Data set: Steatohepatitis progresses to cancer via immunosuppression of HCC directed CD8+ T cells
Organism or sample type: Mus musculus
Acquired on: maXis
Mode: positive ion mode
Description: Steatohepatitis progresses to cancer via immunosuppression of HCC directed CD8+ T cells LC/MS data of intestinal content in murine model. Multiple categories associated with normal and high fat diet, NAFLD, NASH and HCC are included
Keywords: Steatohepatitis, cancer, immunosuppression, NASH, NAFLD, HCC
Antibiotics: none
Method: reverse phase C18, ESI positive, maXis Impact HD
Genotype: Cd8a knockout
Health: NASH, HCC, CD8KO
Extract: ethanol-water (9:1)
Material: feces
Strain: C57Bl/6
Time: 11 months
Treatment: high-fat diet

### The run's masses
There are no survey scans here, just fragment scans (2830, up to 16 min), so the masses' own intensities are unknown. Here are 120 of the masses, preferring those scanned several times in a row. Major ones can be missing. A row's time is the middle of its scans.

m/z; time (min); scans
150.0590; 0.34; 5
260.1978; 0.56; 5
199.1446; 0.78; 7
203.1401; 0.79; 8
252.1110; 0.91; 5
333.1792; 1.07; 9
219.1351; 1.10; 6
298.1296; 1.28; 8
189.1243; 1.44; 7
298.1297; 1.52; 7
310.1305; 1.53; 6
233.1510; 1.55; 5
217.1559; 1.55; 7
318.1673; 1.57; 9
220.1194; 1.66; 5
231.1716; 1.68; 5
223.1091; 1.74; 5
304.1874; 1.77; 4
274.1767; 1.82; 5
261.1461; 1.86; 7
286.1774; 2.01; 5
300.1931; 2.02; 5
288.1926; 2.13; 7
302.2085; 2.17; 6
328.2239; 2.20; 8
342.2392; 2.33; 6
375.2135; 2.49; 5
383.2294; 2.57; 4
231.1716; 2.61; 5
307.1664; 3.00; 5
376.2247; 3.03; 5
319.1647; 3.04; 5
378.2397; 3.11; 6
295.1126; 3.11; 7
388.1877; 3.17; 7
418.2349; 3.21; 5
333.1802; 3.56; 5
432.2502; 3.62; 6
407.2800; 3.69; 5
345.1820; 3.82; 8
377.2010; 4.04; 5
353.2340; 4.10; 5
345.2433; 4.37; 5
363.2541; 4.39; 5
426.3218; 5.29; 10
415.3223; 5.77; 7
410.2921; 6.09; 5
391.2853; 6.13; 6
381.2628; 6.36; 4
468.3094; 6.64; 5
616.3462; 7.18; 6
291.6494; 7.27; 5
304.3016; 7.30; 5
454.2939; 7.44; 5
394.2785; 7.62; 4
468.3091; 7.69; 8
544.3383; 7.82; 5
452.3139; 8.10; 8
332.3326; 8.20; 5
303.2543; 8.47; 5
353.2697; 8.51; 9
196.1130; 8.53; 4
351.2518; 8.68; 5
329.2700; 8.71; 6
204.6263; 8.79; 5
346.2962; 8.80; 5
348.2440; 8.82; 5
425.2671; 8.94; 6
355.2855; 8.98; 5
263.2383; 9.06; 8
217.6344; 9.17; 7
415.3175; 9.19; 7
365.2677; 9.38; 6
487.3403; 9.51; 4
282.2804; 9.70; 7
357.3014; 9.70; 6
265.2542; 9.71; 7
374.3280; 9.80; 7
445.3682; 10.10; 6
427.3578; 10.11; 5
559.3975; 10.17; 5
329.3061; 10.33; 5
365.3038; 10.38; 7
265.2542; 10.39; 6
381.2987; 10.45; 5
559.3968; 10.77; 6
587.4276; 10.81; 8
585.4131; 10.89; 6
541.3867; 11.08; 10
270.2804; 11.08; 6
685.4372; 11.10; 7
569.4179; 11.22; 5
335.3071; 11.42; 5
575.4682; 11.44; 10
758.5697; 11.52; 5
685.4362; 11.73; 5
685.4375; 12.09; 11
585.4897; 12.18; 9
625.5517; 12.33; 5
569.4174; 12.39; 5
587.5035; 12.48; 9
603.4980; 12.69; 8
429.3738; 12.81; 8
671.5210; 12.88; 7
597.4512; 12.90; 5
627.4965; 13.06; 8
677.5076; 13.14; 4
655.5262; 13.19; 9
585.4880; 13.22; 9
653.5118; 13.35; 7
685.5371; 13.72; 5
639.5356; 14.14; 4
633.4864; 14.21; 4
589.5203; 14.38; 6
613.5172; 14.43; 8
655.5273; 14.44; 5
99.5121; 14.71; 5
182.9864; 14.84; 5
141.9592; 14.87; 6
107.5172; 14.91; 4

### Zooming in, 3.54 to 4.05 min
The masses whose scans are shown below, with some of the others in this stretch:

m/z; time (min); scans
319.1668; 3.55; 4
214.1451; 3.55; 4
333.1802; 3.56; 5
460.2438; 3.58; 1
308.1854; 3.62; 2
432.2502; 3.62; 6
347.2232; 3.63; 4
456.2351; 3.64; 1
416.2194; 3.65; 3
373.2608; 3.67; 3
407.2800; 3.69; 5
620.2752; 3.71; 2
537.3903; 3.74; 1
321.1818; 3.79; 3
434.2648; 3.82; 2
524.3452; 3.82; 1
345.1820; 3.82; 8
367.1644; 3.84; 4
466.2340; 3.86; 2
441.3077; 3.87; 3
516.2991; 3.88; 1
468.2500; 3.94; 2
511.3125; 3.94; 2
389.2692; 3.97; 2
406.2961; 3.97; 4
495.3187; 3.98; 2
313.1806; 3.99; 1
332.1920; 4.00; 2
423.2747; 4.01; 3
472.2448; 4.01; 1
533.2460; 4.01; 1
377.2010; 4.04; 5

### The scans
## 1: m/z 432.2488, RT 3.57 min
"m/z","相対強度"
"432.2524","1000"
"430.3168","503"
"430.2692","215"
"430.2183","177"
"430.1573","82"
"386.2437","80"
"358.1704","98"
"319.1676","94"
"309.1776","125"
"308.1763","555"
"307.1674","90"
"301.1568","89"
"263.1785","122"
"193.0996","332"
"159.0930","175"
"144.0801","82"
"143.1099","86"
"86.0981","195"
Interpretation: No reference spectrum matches. Formula: undetermined. Precursor loses CH2O2 to 386.2437.

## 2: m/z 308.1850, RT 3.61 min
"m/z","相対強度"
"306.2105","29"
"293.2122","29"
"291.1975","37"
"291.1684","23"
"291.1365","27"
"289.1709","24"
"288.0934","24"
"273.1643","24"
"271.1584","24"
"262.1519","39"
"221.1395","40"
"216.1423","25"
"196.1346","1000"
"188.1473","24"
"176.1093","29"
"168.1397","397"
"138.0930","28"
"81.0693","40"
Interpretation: Tentative composition C17H26NO4+.
Candidates for C17H25NO4 [M+H]+, with the chance of each: CC(NC(=O)C1CC(C(=O)O)CCC1C(C)C)c1ccco1 (in silico) 0.08 | O=C(C1CCCO1)N1CCCCCC1CC(O)c1ccco1 0.07 | CC1CCC(C(C)C(=O)O)C(C(=O)NC(C)c2ccco2)C1 (in silico) 0.04 | something else 0.81
Peak formulas, by exact mass: m/z 196.1346 C11H18NO2+ (loss of C6H8O2) | m/z 168.1397 C10H18NO+ (loss of C7H8O3)

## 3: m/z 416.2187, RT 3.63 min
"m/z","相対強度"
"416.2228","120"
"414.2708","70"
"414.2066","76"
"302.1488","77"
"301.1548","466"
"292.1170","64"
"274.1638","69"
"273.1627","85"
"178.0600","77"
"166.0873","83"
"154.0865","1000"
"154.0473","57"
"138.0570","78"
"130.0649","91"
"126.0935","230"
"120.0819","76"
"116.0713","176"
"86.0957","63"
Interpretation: Likely formula C22H29N3O5 ([M+H]+, ion C22H30N3O5+). This scan alone may not settle the call.
Candidates for C22H29N3O5 [M+H]+, with the chance of each: CCC(=O)N1CCCC1C(=O)NC(Cc1ccccc1)C(=O)N1CCCC1C(=O)O (in silico) 0.10 | something else 0.90
Peak formulas, by exact mass: m/z 416.2228 C22H30N3O5+ (precursor) | m/z 302.1488 C16H20N3O3+ (loss of C6H10O2) | m/z 301.1548 C17H21N2O3+ (loss of C5H9NO2) | m/z 292.1170 C15H18NO5+ (loss of C7H12N2) | m/z 274.1638 C13H24NO5+ (loss of C9H6N2) | m/z 166.0873 C9H12NO2+ | m/z 154.0865 C8H12NO2+ | m/z 130.0649 C9H8N+ | m/z 120.0819 C8H10N+ | m/z 116.0713 C5H10NO2+ | m/z 86.0957 C5H12N+

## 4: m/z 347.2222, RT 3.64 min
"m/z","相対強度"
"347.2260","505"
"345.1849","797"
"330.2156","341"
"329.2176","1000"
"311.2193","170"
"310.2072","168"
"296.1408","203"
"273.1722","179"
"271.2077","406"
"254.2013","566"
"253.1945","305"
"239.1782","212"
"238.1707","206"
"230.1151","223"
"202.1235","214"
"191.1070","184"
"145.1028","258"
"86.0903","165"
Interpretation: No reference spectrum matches. Formula: undetermined. Low-mass fragments fit 145.1028 C11H13+.

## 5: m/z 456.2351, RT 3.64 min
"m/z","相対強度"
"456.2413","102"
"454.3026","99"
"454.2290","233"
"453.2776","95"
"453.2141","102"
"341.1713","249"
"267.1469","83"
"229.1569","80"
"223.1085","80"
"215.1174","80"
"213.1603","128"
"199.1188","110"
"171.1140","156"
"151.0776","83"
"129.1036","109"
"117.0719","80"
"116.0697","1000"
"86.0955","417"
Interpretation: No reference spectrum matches. Formula: undetermined. Low-mass fragments fit 129.1036 C6H13N2O+, 116.0697 C5H10NO2+, 86.0955 C5H12N+. Possible markers: 86.0955 (leucine or isoleucine immonium).

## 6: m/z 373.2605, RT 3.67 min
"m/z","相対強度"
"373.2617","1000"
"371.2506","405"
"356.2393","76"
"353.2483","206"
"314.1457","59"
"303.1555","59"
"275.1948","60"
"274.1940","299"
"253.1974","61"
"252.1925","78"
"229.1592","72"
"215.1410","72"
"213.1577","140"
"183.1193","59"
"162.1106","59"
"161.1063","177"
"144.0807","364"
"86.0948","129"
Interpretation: Composition C21H33N4O2+; not identified further. This scan alone may not settle the call.

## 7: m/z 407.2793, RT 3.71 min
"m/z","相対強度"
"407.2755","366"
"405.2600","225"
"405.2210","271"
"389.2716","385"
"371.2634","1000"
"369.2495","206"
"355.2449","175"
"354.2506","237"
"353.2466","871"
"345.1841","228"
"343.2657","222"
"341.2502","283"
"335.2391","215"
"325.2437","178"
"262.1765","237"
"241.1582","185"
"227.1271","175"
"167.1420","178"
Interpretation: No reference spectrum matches. Formula: undetermined. Precursor loses 3 H2O to 353.2466, CH2O2 + H2O to 343.2657.

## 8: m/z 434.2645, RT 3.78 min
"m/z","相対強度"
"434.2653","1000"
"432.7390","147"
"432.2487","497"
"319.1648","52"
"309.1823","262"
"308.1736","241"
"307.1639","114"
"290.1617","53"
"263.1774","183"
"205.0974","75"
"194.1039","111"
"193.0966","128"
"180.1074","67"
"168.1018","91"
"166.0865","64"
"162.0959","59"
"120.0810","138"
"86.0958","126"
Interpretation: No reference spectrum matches. Formula candidates: C23H36N3O5+ 0.33. Low-mass fragments fit 120.0810 C8H10N+, 86.0958 C5H12N+. Possible markers: 120.0810 (phenylalanine immonium), 86.0958 (leucine or isoleucine immonium).

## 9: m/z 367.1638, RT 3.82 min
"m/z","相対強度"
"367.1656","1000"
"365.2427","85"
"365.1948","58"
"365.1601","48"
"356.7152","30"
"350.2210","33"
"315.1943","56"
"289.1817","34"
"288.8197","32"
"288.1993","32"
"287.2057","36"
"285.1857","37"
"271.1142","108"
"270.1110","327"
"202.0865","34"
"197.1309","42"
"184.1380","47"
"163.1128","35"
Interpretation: Tentative composition C19H24N2NaO4+. This scan alone may not settle the call.

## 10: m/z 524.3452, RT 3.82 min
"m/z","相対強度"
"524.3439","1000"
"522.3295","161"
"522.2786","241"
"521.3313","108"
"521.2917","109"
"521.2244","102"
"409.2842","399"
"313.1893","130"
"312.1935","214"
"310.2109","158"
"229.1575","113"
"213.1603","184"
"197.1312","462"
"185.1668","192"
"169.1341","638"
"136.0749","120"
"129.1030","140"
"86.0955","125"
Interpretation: Tentative composition C26H46N5O6+.
Candidates for C26H45N5O6 [M+H]+, with the chance of each: CC(C)CC(NC(=O)C(N)C(C)C)C(=O)N1CCCC1C(=O)NC(C(=O)N1CCCC1C(=O)O)C(C)C 0.21 | CC(C)CC(NC(=O)C(NC(=O)C1CCCN1C(=O)C(N)C(C)C)C(C)C)C(=O)N1CCCC1C(=O)O 0.09 | something else 0.70
Peak formulas, by exact mass: m/z 524.3439 C26H46N5O6+ (precursor) | m/z 409.2842 C21H37N4O4+ (loss of C5H9NO2) | m/z 312.1935 C15H26N3O4+ | m/z 229.1575 C14H19N3+• | m/z 213.1603 C11H21N2O2+ | m/z 185.1668 C10H21N2O+ | m/z 169.1341 C9H17N2O+ | m/z 136.0749 C6H8N4+• | m/z 129.1030 C6H13N2O+ | m/z 86.0955 C5H12N+

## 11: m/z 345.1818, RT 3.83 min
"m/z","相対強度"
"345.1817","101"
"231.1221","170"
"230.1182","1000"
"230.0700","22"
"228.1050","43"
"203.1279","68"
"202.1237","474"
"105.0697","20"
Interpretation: Likely formula C19H24N2O4 ([M+H]+, ion C19H25N2O4+).
Candidates for C19H24N2O4 [M+H]+, with the chance of each: CC(C)C(NC(=O)C=Cc1ccccc1)C(=O)N1CCCC1C(=O)O 0.16 | O=C(O)C1CCCN1C(=O)C1CCCN1C(=O)CCc1ccccc1 (in silico) 0.07 | something else 0.77
Peak formulas, by exact mass: m/z 345.1817 C19H25N2O4+ (precursor) | m/z 230.1182 C14H16NO2+ (loss of C5H9NO2) | m/z 202.1237 C13H16NO+ (loss of C6H9NO3)

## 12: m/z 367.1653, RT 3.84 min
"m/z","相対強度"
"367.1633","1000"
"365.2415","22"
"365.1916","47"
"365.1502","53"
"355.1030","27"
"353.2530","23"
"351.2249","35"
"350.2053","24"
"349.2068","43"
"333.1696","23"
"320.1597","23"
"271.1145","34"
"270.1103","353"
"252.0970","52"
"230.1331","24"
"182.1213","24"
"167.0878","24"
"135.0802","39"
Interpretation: Elutes with scan 11, and the two masses fit one molecule, C19H24N2O4, as [M+H]+ there and [M+Na]+ here. The ion is then C19H24N2NaO4+.
Peak formulas, by exact mass: m/z 367.1633 C19H24N2NaO4+ (precursor) | m/z 270.1103 C14H17NNaO3+ (loss of C5H7NO) | m/z 135.0802 C9H11O+

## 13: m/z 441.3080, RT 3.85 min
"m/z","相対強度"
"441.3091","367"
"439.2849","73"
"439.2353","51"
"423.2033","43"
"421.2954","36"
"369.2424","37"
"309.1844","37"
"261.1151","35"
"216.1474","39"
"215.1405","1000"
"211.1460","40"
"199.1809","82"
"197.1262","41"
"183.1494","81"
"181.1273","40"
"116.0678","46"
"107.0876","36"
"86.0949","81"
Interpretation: Tentative composition C22H41N4O5+.
Peak formulas, by exact mass: m/z 441.3091 C22H41N4O5+ (precursor) | m/z 215.1405 C10H19N2O3+ | m/z 211.1460 C11H19N2O2+ | m/z 199.1809 C11H23N2O+ | m/z 197.1262 C5H17N4O4+ | m/z 183.1494 C10H19N2O+

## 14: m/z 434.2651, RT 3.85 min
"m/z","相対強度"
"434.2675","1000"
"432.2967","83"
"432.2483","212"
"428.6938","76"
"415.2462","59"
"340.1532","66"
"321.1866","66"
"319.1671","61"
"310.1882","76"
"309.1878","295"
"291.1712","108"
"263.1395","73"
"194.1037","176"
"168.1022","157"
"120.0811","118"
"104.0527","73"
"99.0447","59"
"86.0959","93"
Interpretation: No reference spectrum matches. Formula candidates: C23H36N3O5+ 0.08. Low-mass fragments fit 120.0811 C8H10N+, 86.0959 C5H12N+. Possible markers: 120.0811 (phenylalanine immonium), 86.0959 (leucine or isoleucine immonium).

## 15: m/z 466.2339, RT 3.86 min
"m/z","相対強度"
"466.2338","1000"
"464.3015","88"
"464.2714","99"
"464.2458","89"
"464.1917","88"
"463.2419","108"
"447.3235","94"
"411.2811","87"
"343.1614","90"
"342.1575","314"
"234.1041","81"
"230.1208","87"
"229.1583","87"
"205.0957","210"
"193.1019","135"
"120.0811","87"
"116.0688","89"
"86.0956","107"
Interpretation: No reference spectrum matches. Formula: undetermined. Low-mass fragments fit 120.0811 C8H10N+, 86.0956 C5H12N+. Possible markers: 120.0811 (phenylalanine immonium), 86.0956 (leucine or isoleucine immonium).

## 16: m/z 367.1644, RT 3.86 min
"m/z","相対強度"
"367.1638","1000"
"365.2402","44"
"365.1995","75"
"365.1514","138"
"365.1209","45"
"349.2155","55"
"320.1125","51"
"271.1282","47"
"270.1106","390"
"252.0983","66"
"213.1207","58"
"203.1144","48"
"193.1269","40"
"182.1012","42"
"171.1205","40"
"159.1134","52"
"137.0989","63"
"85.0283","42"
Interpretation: Elutes with scan 11, and the two masses fit one molecule, C19H24N2O4, as [M+H]+ there and [M+Na]+ here. That would make the ion C19H24N2NaO4+.

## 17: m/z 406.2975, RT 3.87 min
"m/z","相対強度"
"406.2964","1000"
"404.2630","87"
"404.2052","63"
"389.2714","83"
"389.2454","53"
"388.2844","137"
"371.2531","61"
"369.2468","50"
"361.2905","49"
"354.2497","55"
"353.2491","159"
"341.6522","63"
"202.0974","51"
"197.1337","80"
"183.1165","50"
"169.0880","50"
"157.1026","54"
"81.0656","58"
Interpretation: Composition C24H40NO4+; not identified further.

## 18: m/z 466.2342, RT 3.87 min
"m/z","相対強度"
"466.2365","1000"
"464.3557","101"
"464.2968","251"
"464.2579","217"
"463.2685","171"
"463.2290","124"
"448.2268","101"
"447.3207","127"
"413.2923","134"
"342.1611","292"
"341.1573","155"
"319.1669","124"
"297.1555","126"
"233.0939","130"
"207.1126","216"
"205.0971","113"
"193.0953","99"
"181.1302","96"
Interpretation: Tentative composition C26H32N3O5+.

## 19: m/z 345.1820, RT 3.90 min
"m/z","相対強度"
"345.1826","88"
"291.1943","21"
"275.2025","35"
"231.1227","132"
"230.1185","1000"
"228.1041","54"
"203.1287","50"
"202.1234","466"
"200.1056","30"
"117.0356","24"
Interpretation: Likely formula C19H24N2O4 ([M+H]+, ion C19H25N2O4+).
Candidates for C19H24N2O4 [M+H]+, with the chance of each: CC(C)C(NC(=O)C=Cc1ccccc1)C(=O)N1CCCC1C(=O)O 0.16 | O=C(O)C1CCCN1C(=O)C1CCCN1C(=O)CCc1ccccc1 (in silico) 0.07 | something else 0.77
Peak formulas, by exact mass: m/z 345.1826 C19H25N2O4+ (precursor) | m/z 230.1185 C14H16NO2+ (loss of C5H9NO2) | m/z 228.1041 C14H14NO2+ (loss of C5H11NO2) | m/z 202.1234 C13H16NO+ (loss of C6H9NO3)

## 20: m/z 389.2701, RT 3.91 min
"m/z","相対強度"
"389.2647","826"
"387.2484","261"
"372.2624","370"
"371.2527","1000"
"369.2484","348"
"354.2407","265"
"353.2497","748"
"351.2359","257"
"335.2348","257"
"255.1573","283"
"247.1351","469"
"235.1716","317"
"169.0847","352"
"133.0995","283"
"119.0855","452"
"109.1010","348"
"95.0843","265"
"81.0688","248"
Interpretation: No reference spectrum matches. Formula: undetermined. Precursor loses 2 H2O to 353.2497. Low-mass fragments fit 119.0855 C9H11+.

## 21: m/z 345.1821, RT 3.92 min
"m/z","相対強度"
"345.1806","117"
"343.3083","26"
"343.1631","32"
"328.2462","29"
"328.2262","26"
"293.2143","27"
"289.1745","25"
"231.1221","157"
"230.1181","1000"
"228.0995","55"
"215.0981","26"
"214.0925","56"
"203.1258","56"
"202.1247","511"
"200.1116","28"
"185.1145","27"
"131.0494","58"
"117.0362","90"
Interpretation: Likely formula C19H24N2O4 ([M+H]+, ion C19H25N2O4+). This scan alone may not settle the call.
Peak formulas, by exact mass: m/z 345.1806 C19H25N2O4+ (precursor) | m/z 230.1181 C14H16NO2+ (loss of C5H9NO2) | m/z 202.1247 C13H16NO+ (loss of C6H9NO3) | m/z 131.0494 C9H7O+

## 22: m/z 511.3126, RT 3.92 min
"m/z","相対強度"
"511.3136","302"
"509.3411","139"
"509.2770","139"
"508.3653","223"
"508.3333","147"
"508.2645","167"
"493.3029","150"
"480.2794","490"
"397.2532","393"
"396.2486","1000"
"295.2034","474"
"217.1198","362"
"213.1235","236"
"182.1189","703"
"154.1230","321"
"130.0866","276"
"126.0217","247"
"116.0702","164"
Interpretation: Likely formula C25H42N4O7 ([M+H]+, ion C25H43N4O7+).
Peak formulas, by exact mass: m/z 511.3136 C25H43N4O7+ (precursor) | m/z 493.3029 C25H41N4O6+ (loss of H2O) | m/z 396.2486 C20H34N3O5+ (loss of C5H9NO2) | m/z 295.2034 C16H27N2O3+ | m/z 217.1198 C9H17N2O4+ | m/z 213.1235 C10H17N2O3+ | m/z 182.1189 C10H16NO2+ | m/z 154.1230 C9H16NO+ | m/z 130.0866 C6H12NO2+ | m/z 116.0702 C5H10NO2+

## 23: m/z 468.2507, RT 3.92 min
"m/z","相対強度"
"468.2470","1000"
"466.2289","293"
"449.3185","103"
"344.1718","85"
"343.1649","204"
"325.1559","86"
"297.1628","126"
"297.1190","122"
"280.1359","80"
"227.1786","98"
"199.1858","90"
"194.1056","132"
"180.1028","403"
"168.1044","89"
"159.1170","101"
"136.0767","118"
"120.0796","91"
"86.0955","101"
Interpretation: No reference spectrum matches. Formula: undetermined. Low-mass fragments fit 159.1170 C12H15+, 136.0767 C8H10NO+, 86.0955 C5H12N+. Possible markers: 136.0767 (tyrosine immonium), 86.0955 (leucine or isoleucine immonium).

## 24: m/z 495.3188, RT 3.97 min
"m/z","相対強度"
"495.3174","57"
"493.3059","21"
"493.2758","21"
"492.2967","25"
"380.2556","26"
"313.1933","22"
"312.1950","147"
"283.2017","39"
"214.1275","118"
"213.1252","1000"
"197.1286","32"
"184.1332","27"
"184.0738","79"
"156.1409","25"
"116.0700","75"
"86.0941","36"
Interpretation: Tentative composition C25H43N4O6+.
Peak formulas, by exact mass: m/z 495.3174 C25H43N4O6+ (precursor) | m/z 213.1252 C10H17N2O3+ | m/z 116.0700 C5H10NO2+

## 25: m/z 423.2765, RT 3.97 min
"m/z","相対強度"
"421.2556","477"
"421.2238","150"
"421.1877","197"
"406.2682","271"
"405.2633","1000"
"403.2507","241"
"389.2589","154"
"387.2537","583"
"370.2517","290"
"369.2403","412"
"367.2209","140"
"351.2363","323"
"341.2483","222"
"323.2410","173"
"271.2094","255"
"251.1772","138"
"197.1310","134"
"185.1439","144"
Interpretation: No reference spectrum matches. Formula: undetermined. Precursor loses 2 H2O to 387.2537.

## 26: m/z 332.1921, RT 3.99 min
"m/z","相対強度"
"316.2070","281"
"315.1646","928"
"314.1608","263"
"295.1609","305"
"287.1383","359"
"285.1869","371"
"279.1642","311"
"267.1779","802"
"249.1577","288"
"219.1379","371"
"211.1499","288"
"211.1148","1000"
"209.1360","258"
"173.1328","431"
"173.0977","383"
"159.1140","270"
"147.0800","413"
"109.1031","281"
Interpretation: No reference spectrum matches. Formula: undetermined. Precursor loses NH3 to 315.1646.

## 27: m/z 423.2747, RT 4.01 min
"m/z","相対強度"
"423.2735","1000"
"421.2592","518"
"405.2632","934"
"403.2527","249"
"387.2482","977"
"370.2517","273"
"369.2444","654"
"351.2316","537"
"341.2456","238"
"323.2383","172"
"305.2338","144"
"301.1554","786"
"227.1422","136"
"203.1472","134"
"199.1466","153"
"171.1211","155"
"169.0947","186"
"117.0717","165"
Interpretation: Likely formula C24H38O6 ([M+H]+, ion C24H39O6+).

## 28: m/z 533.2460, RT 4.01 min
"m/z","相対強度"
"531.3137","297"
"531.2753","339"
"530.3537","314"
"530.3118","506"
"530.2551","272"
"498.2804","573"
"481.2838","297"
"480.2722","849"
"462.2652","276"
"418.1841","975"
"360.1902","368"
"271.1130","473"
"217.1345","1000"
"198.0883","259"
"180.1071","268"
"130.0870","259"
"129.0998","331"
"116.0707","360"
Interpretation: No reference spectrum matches. Formula: undetermined. Low-mass fragments fit 116.0707 C5H10NO2+.

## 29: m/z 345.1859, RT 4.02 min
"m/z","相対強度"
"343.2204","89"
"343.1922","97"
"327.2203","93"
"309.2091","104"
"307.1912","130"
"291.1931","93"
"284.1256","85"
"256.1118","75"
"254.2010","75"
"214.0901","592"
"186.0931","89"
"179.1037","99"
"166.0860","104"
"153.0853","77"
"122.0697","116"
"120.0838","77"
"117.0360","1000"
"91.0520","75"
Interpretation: Tentative composition C16H29N2O4S+. This scan alone may not settle the call.
Peak formulas, by exact mass: m/z 214.0901 C10H16NO2S+ (loss of C6H13NO2) | m/z 186.0931 C12H12NO+ | m/z 179.1037 C6H15N2O4+ (loss of C10H14S) | m/z 166.0860 C9H12NO2+ (loss of C7H17NO2S) | m/z 120.0838 C5H14NS+ | m/z 117.0360 C5H9OS+

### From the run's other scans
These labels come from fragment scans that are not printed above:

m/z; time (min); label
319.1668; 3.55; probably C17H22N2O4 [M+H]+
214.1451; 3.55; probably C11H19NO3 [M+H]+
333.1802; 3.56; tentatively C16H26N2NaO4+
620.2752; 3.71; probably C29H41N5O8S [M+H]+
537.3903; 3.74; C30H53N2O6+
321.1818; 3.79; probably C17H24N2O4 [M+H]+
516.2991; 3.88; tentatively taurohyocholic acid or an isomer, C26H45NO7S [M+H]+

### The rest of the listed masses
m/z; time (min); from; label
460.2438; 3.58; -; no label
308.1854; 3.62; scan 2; tentatively C17H26NO4+
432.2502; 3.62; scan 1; no label
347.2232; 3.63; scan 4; no label
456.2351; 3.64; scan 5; no label
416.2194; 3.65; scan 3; probably C22H29N3O5 [M+H]+
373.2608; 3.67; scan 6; probably C21H33N4O2+
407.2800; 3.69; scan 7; no label
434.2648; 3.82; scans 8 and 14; no label
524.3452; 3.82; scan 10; tentatively C26H46N5O6+
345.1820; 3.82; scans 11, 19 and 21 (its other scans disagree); probably C19H24N2O4 [M+H]+
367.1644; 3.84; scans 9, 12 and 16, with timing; probably [M+Na]+ of the molecule that gives 345.1820 (C19H24N2O4)
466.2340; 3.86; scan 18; tentatively C26H32N3O5+
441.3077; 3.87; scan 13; tentatively C22H41N4O5+
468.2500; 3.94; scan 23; no label
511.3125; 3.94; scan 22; probably C25H42N4O7 [M+H]+
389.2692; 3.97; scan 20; no label
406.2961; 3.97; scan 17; probably C24H40NO4+
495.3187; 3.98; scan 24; tentatively C25H43N4O6+
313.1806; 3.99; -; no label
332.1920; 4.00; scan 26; no label
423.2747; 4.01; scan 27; probably C24H38O6 [M+H]+
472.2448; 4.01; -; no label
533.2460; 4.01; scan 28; no label
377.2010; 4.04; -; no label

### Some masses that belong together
- At 3.82 min, 2 masses probably come from one molecule, C19H24N2O4: 345.1820 [M+H]+ and 367.1644 [M+Na]+.